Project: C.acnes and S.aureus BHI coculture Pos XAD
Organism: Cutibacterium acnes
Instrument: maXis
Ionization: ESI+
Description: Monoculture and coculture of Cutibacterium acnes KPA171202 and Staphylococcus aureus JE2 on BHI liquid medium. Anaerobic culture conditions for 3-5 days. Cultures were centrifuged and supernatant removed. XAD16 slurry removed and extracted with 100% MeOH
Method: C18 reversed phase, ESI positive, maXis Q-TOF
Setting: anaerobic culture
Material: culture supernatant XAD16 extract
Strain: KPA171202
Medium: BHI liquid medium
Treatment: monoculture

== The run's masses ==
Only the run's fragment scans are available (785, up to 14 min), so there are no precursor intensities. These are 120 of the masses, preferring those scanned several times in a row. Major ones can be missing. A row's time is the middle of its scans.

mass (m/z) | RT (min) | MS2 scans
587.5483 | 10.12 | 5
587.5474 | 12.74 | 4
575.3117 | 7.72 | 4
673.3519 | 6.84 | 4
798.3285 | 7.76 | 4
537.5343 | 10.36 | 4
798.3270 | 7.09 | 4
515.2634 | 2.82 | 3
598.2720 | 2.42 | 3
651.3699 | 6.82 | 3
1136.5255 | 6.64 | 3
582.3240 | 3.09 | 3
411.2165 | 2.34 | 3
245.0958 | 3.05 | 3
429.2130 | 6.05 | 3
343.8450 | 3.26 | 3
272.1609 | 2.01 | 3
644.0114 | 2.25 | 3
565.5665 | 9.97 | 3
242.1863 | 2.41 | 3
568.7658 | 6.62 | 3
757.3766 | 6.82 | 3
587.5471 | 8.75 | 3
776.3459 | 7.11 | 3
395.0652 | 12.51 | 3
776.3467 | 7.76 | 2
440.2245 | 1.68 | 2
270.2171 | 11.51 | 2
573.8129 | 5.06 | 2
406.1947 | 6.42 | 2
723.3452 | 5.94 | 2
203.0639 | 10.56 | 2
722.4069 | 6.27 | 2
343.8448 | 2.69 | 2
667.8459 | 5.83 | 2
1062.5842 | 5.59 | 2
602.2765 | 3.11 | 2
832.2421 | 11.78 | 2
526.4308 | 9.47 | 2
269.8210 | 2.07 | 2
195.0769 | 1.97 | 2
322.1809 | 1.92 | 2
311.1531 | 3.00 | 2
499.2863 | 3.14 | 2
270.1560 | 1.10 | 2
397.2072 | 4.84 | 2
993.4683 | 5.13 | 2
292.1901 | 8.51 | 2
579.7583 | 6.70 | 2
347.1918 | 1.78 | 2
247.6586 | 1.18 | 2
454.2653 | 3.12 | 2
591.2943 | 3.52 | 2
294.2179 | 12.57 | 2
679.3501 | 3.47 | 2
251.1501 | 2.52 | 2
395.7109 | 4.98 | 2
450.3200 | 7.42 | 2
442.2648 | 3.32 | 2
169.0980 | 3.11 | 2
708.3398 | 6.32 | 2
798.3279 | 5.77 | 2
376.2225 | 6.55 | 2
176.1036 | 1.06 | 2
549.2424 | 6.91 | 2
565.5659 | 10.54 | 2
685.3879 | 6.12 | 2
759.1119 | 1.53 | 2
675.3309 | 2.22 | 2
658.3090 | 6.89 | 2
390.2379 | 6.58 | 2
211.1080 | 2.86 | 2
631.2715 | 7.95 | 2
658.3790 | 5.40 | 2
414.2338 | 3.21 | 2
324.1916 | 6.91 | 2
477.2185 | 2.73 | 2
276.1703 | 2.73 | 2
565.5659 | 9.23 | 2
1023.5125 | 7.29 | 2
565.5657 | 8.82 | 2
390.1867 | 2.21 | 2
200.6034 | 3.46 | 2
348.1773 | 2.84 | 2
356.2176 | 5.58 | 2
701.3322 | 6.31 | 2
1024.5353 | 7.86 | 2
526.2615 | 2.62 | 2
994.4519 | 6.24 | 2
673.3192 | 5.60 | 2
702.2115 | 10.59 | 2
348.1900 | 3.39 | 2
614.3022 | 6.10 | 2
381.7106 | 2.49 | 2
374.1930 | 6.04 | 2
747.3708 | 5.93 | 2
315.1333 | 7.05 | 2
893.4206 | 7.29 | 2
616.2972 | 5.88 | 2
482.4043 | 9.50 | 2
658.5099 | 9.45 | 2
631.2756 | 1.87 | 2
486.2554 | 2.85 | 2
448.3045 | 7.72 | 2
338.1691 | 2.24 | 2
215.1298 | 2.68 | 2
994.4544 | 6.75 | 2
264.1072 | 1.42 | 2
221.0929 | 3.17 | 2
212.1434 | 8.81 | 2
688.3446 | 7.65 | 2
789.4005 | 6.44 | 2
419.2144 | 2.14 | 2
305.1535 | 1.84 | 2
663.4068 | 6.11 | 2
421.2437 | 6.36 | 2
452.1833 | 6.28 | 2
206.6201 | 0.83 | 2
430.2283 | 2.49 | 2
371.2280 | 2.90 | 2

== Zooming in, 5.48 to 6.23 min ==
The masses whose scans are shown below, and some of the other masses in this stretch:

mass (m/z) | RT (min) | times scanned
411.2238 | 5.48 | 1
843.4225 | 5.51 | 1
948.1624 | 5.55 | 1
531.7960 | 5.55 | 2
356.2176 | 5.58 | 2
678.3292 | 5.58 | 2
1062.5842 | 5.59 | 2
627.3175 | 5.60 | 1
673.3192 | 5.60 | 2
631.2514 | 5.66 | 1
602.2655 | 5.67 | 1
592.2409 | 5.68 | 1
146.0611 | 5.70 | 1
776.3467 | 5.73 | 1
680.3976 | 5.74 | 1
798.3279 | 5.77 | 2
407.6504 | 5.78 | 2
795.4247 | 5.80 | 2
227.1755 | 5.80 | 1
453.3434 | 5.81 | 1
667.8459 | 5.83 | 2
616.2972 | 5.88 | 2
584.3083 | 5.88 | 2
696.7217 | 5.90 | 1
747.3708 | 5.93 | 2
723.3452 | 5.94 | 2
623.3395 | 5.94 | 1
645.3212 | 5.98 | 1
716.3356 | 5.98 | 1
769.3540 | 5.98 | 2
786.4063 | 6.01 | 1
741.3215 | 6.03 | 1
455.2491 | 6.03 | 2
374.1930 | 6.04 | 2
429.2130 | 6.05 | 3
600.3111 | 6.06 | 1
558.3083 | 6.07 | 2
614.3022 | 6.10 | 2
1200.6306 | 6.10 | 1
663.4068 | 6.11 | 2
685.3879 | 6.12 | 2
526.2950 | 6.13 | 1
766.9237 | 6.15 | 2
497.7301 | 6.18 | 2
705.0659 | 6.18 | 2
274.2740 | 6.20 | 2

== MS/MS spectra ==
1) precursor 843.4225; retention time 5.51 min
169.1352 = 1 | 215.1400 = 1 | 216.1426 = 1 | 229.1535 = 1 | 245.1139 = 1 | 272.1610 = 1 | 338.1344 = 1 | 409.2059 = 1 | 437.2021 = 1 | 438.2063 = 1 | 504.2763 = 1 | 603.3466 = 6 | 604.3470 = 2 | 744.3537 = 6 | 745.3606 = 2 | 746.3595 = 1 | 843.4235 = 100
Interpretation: Likely formula C38H60N8O12 ([M+Na]+, ion C38H60N8NaO12+). Another ion of the same compound would help confirm this.
Annotated peaks: 169.1352 = C9H17N2O+; 215.1400 = C10H19N2O3+; 744.3537 = C33H51N7NaO11+; 843.4235 = precursor

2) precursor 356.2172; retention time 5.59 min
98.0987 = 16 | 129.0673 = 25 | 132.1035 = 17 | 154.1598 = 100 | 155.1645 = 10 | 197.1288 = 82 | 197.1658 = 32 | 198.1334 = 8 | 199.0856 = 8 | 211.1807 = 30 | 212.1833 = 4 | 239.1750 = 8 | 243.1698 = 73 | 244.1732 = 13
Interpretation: Tentative composition C17H30N3O5+.
Annotated peaks: 129.0673 = C5H9N2O2+; 132.1035 = C6H14NO2+; 154.1598 = C10H20N+; 197.1288 = C10H17N2O2+; 197.1658 = C11H21N2O+; 211.1807 = C12H23N2O+

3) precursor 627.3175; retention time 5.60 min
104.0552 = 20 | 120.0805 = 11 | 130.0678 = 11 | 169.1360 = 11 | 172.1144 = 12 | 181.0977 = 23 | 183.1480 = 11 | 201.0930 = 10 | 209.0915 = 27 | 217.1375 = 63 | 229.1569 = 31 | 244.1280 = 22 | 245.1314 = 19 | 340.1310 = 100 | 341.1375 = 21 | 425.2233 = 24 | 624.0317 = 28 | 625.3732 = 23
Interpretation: Formula: undetermined. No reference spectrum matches.

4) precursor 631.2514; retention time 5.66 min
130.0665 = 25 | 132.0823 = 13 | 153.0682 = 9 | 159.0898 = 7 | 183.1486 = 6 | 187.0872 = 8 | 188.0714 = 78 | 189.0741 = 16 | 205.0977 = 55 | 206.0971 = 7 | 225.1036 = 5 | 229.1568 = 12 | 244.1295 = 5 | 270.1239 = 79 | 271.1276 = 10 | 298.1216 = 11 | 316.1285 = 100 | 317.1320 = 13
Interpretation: Tentative composition C32H35N6O8+.
Annotated peaks: 130.0665 = C9H8N+; 132.0823 = C9H10N+; 187.0872 = C11H11N2O+; 188.0714 = C11H10NO2+; 205.0977 = C11H13N2O2+; 206.0971 = C15H12N+; 225.1036 = C14H13N2O+; 229.1568 = C11H21N2O3+; 244.1295 = C10H18N3O4+

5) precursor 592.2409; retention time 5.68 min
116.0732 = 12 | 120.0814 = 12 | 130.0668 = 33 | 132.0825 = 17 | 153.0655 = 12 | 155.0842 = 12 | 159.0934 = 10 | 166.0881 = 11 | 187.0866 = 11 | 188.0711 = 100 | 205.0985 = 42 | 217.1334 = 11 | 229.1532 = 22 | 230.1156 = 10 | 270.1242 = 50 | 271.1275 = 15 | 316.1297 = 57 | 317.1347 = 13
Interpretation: Tentative composition C30H34N5O8+.
Ranked candidates: O=C(O)CCC(NC(=O)C(Cc1c[nH]c2ccccc12)NC(=O)C1CCC(=O)N1)C(=O)NC(Cc1ccccc1)C(=O)O as [M+H]+ (in silico), p=6%; NC(CCC(=O)O)C(=O)NC(Cc1c[nH]c2ccccc12)C(=O)NC(CCC(=O)O)C(=O)NC(Cc1ccccc1)C(=O)O as [M+H-H2O]+ (in silico), p=4%; not listed, p=90%
Annotated peaks: 120.0814 = C8H10N+; 130.0668 = C9H8N+; 153.0655 = C5H7N5O+•; 159.0934 = C10H11N2+; 166.0881 = C9H12NO2+; 187.0866 = C11H11N2O+; 188.0711 = C11H10NO2+; 205.0985 = C11H13N2O2+; 230.1156 = C9H16N3O4+; 270.1242 = C15H16N3O2+; 316.1297 = C16H18N3O4+

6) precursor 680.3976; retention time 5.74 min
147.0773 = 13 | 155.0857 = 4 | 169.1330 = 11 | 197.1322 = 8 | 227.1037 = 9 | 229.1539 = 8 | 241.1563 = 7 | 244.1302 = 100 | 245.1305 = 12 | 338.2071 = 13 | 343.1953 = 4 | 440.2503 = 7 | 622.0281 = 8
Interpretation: Likely formula C32H53N7O9 ([M+H]+, ion C32H54N7O9+).
Annotated peaks: 147.0773 = C5H11N2O3+; 155.0857 = C12H11+; 241.1563 = C12H21N2O3+; 245.1305 = C14H17N2O2+

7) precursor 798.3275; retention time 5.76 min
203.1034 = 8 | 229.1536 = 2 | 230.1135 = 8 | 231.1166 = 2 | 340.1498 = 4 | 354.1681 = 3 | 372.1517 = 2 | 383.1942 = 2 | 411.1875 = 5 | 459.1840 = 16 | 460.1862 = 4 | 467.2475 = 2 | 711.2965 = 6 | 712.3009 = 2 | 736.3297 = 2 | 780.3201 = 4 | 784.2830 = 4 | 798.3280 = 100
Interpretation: Tentative composition C35H49N7NaO13+.
Annotated peaks: 229.1536 = C9H22N2NaO3+; 711.2965 = C32H44N6NaO11+; 736.3297 = C34H47N7NaO10+; 780.3201 = C35H47N7NaO12+; 798.3280 = precursor

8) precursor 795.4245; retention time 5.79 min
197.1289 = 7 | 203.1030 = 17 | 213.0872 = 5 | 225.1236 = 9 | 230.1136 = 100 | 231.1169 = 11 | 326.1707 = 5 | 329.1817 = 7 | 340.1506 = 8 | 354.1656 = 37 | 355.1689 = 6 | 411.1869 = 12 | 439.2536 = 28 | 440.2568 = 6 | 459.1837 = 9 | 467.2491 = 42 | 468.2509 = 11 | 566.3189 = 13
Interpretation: Likely formula C36H58N8O12 ([M+H]+, ion C36H59N8O12+).
Ranked candidates for C36H58N8O12 [M+H]+: CCC(C)C(NC(=O)C(CCC(=O)O)NC(=O)C(CC(C)C)NC(=O)C1CCC(=O)N1)C(=O)NC(C(=O)N1CCCC1C(=O)NC(CC(N)=O)C(=O)O)C(C)C (in silico), p=8%; CCC(C)C(NC(=O)C1CCC(=O)N1)C(=O)NC(CCC(=O)O)C(=O)NC(C(=O)NC(C(=O)N1CCCC1C(=O)NC(CC(N)=O)C(=O)O)C(C)C)C(C)CC (in silico), p=3%; not listed, p=89%
Annotated peaks: 197.1289 = C10H17N2O2+; 203.1030 = C8H15N2O4+; 213.0872 = C9H13N2O4+; 225.1236 = C11H17N2O3+

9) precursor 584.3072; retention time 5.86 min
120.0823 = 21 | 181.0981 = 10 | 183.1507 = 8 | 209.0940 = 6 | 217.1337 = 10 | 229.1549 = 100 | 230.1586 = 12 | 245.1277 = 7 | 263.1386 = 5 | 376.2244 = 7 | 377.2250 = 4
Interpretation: Likely formula C30H41N5O7 ([M+H]+, ion C30H42N5O7+). Class: Polypeptides.
Annotated peaks: 120.0823 = C8H10N+; 181.0981 = C9H13N2O2+; 183.1507 = C10H19N2O+; 209.0940 = C10H13N2O3+; 217.1337 = C13H17N2O+; 229.1549 = C11H21N2O3+; 376.2244 = C20H30N3O4+; 377.2250 = C24H29N2O2+

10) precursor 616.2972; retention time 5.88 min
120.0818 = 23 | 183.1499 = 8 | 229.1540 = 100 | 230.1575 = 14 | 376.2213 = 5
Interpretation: Likely formula C30H41N5O9 ([M+H]+, ion C30H42N5O9+).
Ranked candidates for C30H41N5O9 [M+H]+: CCC(C)C(NC(=O)C1CCCN1C(=O)C(Cc1ccccc1)NC(=O)C(CCC(=O)O)NC(=O)C1CCC(=O)N1)C(=O)O (in silico), p=7%; CC(C)CC(NC(=O)C1CCCN1C(=O)C(Cc1ccccc1)NC(=O)C(CCC(=O)O)NC(=O)C1CCC(=O)N1)C(=O)O (in silico), p=4%; not listed, p=89%
Annotated peaks: 120.0818 = C8H10N+; 183.1499 = C10H19N2O+; 376.2213 = C15H30N5O6+

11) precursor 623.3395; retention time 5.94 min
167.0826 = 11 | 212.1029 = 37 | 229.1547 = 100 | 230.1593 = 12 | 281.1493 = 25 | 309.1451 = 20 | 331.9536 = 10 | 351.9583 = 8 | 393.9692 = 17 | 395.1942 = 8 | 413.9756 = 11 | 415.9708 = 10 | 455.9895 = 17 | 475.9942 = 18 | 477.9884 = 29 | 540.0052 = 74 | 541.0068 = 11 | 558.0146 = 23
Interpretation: Tentative composition C29H47N6O9+. Another ion of the same compound would help confirm this.

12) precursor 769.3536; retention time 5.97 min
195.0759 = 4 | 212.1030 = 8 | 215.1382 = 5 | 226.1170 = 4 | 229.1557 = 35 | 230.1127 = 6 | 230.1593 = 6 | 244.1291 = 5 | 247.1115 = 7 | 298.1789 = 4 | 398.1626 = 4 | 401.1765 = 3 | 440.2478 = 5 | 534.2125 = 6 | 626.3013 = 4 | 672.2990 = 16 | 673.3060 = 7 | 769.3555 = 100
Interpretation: Likely formula C39H50N6O9 ([M+Na]+, ion C39H50N6NaO9+). Another ion of the same compound would help confirm this.
Annotated peaks: 215.1382 = C8H20N2NaO3+; 229.1557 = C11H21N2O3+; 230.1127 = C7H17N3NaO4+; 672.2990 = C37H42N3O9+; 769.3555 = precursor

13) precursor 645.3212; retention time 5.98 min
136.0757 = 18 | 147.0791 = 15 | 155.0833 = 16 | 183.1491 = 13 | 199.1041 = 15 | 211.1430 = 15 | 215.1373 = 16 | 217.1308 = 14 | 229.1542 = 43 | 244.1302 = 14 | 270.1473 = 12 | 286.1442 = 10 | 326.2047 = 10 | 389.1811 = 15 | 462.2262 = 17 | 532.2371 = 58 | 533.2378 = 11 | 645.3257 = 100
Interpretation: Likely formula C29H46N6O9 ([M+Na]+, ion C29H46N6NaO9+). This scan alone may not settle the call.
Annotated peaks: 136.0757 = C8H10NO+; 147.0791 = C8H12NaO+; 199.1041 = C4H15N4O5+; 211.1430 = C9H20N2NaO2+; 215.1373 = C8H20N2NaO3+; 229.1542 = C9H22N2NaO3+; 244.1302 = C10H18N3O4+; 532.2371 = C23H35N5NaO8+; 645.3257 = precursor

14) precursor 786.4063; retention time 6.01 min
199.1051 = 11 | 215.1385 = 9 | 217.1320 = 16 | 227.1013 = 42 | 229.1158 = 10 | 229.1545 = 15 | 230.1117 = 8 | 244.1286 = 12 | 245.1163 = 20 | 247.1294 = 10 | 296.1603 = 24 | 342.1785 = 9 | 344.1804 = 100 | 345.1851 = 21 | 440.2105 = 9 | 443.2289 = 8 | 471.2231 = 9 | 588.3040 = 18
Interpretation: Likely formula C38H55N7O11 ([M+H]+, ion C38H56N7O11+).
Annotated peaks: 199.1051 = C4H15N4O5+; 229.1158 = C5H17N4O6+; 244.1286 = C8H16N6O3+•; 245.1163 = C11H13N6O+; 247.1294 = C10H19N2O5+; 344.1804 = C10H26N5O8+

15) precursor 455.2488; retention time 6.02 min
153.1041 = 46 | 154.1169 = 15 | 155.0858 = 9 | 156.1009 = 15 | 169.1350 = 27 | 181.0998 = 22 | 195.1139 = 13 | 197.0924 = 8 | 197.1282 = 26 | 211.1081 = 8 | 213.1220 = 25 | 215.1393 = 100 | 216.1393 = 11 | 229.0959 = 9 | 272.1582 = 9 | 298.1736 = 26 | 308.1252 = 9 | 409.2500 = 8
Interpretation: Small ions: 169.1350 C9H17N2O+, 155.0858 C12H11+. Formula: undetermined. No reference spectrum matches.

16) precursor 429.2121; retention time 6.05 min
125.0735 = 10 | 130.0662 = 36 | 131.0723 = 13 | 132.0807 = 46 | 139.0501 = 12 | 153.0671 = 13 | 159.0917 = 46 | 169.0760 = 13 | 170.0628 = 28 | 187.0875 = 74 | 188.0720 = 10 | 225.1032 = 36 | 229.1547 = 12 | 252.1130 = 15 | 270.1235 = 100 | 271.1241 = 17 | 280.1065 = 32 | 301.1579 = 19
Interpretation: Likely formula C22H28N4O5 ([M+H]+, ion C22H29N4O5+).
Ranked candidates for C22H28N4O5 [M+H]+: CC(C)CC(NC(=O)C(Cc1c[nH]c2ccccc12)NC(=O)C1CCC(=O)N1)C(=O)O (in silico), p=8%; CCC(C)C(NC(=O)C(Cc1c[nH]c2ccccc12)NC(=O)C1CCC(=O)N1)C(=O)O (in silico), p=4%; not listed, p=88%
Annotated peaks: 130.0662 = C9H8N+; 132.0807 = C9H10N+; 139.0501 = C6H7N2O2+; 153.0671 = C7H9N2O2+; 159.0917 = C10H11N2+; 169.0760 = C11H9N2+; 187.0875 = C11H11N2O+; 188.0720 = C11H10NO2+; 225.1032 = C14H13N2O+; 229.1547 = C11H21N2O3+; 252.1130 = C15H14N3O+; 270.1235 = C15H16N3O2+; 280.1065 = C13H16N2O5+•; 301.1579 = C17H21N2O3+

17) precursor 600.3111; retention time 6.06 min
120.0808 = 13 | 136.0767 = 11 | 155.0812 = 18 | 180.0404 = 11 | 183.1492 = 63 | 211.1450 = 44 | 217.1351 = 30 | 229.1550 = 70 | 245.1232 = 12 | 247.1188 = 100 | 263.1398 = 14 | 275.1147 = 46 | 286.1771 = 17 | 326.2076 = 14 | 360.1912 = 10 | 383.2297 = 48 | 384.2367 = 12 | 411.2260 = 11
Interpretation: Small ions: 136.0767 C8H10NO+, 120.0808 C8H10N+. Formula: undetermined. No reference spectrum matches.

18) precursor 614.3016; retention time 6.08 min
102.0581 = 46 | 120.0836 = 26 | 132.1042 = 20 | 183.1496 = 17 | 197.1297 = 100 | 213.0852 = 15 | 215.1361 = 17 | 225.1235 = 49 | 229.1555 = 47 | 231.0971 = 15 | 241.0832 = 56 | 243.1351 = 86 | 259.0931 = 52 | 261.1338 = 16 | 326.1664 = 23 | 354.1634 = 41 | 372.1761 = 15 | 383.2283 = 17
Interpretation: Tentative composition C27H44N5O11+. This scan alone may not settle the call.
Annotated peaks: 183.1496 = C10H19N2O+; 197.1297 = C10H17N2O2+; 225.1235 = C11H17N2O3+; 229.1555 = C11H21N2O3+; 231.0971 = C7H13N5O4+•; 241.0832 = C10H13N2O5+; 243.1351 = C11H19N2O4+; 259.0931 = C10H15N2O6+; 261.1338 = C12H21O6+; 326.1664 = C22H20N3+; 354.1634 = C11H24N5O8+; 383.2283 = C17H35O9+

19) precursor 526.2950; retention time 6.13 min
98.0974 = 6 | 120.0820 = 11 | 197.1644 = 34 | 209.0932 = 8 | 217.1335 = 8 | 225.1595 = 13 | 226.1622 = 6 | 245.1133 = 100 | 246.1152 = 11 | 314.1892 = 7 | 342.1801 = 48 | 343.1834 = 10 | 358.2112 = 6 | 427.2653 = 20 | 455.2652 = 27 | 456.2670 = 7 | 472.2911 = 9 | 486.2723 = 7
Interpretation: Small ions: 120.0820 C8H10N+, 98.0974 C6H12N+. Formula: undetermined. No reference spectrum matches.

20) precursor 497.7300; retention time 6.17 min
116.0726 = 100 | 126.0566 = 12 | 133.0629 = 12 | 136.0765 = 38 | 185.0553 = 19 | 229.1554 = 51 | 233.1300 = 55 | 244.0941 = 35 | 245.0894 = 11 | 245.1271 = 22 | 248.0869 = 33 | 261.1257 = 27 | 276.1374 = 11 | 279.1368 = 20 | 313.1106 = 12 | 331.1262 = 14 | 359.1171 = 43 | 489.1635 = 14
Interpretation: Small ions: 126.0566 C6H8NO2+. Formula: undetermined. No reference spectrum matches.

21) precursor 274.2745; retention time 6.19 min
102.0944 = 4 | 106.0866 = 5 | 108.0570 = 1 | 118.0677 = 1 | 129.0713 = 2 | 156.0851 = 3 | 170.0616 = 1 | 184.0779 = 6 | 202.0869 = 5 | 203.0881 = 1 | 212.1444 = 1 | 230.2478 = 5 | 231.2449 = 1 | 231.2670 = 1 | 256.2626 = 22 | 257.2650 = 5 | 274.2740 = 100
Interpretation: The ion is C16H36NO2+. This scan alone may not settle the call.

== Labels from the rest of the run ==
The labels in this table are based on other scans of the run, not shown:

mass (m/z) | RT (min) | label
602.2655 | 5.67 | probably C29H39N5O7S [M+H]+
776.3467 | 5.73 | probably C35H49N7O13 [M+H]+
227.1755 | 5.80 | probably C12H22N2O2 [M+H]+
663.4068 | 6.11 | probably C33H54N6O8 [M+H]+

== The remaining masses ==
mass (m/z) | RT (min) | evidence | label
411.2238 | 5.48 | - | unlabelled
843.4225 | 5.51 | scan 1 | probably C38H60N8O12 [M+Na]+
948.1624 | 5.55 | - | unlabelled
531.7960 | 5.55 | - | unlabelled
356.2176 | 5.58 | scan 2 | tentatively C17H30N3O5+
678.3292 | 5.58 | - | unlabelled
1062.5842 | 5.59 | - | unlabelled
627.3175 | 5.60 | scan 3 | unlabelled
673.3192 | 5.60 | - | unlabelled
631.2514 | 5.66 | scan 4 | tentatively C32H35N6O8+
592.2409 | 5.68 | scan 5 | tentatively C30H34N5O8+
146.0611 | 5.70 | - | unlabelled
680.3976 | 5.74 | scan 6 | probably C32H53N7O9 [M+H]+
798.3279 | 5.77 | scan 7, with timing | probably [M+Na]+ of the molecule that gives 776.3467 (C35H49N7O13)
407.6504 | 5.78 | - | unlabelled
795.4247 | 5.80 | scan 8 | probably C36H58N8O12 [M+H]+
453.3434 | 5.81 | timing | probably [2M+H]+ of the molecule that gives 227.1755 (C12H22N2O2)
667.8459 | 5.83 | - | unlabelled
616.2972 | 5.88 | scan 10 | probably C30H41N5O9 [M+H]+
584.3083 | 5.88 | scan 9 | probably C30H41N5O7 [M+H]+
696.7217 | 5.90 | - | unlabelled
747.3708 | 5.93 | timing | probably [M+H]+ of the molecule that gives 769.3540 (C39H50N6O9)
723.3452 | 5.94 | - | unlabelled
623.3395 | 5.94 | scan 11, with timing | probably [M+H]+ of the molecule that gives 645.3212 (C29H46N6O9)
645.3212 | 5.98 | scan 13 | probably C29H46N6O9 [M+Na]+
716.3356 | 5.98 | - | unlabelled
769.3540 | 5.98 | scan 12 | probably C39H50N6O9 [M+Na]+
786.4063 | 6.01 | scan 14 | probably C38H55N7O11 [M+H]+
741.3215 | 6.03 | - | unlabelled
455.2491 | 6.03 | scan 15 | unlabelled
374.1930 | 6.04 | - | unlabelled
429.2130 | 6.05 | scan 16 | probably C22H28N4O5 [M+H]+
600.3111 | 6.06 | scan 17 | unlabelled
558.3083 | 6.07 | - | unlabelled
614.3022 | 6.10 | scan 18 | tentatively C27H44N5O11+
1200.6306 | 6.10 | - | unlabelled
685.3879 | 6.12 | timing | probably [M+Na]+ of the molecule that gives 663.4068 (C33H54N6O8)
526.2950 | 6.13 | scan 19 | unlabelled
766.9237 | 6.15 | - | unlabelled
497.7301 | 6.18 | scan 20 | unlabelled
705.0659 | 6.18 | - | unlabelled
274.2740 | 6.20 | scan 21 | probably C16H36NO2+

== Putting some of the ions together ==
- At 5.73 min, 2 masses probably come from one molecule, C35H49N7O13: 776.3467 [M+H]+ and 798.3279 [M+Na]+.
- At 5.80 min, 2 masses probably come from one molecule, C12H22N2O2: 227.1755 [M+H]+ and 453.3434 [2M+H]+.
- At 5.98 min, 2 masses probably come from one molecule, C29H46N6O9: 645.3212 [M+Na]+ and 623.3395 [M+H]+.
- At 5.98 min, 2 masses probably come from one molecule, C39H50N6O9: 769.3540 [M+Na]+ and 747.3708 [M+H]+.
- At 6.11 min, 2 masses probably come from one molecule, C33H54N6O8: 663.4068 [M+H]+ and 685.3879 [M+Na]+.